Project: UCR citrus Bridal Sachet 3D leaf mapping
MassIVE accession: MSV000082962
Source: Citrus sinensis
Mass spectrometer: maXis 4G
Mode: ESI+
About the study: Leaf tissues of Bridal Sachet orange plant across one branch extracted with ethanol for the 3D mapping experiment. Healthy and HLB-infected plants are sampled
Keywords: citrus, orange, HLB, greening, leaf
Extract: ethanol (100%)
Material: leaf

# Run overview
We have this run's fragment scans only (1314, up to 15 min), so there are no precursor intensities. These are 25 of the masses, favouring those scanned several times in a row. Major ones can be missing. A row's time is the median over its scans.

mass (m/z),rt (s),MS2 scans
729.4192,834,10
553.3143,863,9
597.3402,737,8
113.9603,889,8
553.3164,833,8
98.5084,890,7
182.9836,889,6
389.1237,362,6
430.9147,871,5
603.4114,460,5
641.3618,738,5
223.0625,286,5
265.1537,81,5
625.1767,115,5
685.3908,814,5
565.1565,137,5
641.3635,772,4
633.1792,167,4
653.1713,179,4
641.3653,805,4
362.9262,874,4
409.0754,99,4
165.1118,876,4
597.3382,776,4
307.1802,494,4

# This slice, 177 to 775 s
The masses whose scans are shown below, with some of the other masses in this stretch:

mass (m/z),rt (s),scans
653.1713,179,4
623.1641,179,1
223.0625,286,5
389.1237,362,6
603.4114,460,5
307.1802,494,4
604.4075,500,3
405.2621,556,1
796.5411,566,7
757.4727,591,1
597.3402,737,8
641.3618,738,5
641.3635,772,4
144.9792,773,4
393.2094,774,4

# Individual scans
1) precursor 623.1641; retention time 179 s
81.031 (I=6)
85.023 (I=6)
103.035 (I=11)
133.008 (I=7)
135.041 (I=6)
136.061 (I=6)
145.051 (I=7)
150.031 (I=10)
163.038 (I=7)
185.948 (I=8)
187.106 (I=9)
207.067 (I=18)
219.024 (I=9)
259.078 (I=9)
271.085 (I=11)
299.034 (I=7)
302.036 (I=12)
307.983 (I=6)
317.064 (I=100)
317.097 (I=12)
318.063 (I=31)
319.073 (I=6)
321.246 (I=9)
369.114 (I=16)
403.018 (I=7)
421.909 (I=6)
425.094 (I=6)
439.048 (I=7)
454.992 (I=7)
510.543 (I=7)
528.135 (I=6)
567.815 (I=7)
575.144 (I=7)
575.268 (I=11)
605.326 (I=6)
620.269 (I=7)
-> Ion C28H31O16+, likely [M+H]+ of C28H30O16; structure open. A better scan would help confirm this. Estimated probability 0.72.
Peak assignments: 163.038 C9H7O3+; 259.078 C11H15O7+; 317.064 C16H13O7+; 317.097 C24H13O+; 369.114 C17H21O9+; 425.094 C15H21O14+; 439.048 C18H15O13+

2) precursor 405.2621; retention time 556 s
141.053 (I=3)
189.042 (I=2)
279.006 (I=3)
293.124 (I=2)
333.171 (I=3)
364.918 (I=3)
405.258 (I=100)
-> Ion formula probably C22H38NaO5+. Another ion of the same compound would help confirm this.

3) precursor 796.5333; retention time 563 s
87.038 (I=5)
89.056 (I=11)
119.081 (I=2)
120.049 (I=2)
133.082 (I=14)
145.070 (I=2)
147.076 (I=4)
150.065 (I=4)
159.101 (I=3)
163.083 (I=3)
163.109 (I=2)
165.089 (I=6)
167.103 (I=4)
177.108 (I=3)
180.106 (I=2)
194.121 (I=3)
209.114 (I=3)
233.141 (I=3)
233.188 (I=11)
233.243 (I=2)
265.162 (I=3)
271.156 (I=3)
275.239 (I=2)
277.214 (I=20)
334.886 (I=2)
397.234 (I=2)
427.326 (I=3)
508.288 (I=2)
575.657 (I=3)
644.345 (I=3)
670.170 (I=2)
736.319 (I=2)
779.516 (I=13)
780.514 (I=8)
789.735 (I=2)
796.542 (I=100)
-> Ion formula probably C40H78NO14+. A better scan would help confirm this. Estimated probability 0.76.
Possible structures for C40H74O14 [M+NH4]+ (probability): CCCCCCCCc1ccc(OCCOCCOCCOCCOCCOCCOCCOCCOCCOCCOCCOCCOCCO)cc1 (0.10); Triton X-100.13, CC(C)(C)CC(C)(C)c1ccc(OCCOCCOCCOCCOCCOCCOCCOCCOCCOCCOCCOCCOCCO)cc1 (0.09); something else (0.81)
Peak assignments: 159.101 C8H15O3+; 265.162 C12H25O6+; 277.214 C18H29O2+; 397.234 C25H33O4+; 779.516 C40H75O14+ (NH3 lost); 780.514 C39H74NO14+ (CH4 lost); 796.542 C40H78NO14+ precursor

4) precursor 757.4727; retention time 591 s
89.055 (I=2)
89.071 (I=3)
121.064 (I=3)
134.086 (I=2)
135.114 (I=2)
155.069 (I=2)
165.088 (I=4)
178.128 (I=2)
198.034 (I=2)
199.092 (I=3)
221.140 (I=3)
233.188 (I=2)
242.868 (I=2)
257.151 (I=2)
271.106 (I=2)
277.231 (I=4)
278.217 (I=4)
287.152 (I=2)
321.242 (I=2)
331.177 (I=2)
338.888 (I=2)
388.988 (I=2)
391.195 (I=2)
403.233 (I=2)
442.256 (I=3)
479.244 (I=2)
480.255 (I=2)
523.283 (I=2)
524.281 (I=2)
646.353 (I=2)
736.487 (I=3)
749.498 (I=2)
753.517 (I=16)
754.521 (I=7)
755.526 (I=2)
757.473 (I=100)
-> Ion formula probably C38H70NaO13+. Another ion of the same compound would help confirm this.

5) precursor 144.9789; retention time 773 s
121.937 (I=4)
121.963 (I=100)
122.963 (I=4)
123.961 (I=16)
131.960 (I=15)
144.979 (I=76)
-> Likely inorganic or metal-containing ion. A better scan would help confirm this. Estimated probability 0.54.

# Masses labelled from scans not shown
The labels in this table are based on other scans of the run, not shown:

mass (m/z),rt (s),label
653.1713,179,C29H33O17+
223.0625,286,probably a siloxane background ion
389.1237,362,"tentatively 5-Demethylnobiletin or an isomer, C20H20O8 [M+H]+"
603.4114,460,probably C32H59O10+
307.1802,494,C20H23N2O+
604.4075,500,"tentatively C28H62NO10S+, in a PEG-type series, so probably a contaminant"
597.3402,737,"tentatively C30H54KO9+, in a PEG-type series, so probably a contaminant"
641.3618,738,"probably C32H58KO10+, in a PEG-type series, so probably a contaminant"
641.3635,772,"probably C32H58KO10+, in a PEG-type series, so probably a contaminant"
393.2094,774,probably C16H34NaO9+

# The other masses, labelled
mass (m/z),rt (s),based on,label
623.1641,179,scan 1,probably C28H30O16 [M+H]+
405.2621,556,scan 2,tentatively C22H38NaO5+
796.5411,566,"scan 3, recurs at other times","tentatively C40H78NO14+ (perhaps background, or a peak's tail)"
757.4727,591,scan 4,tentatively C38H70NaO13+
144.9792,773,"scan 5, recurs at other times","probably an inorganic or metal-containing ion (perhaps background, or a peak's tail)"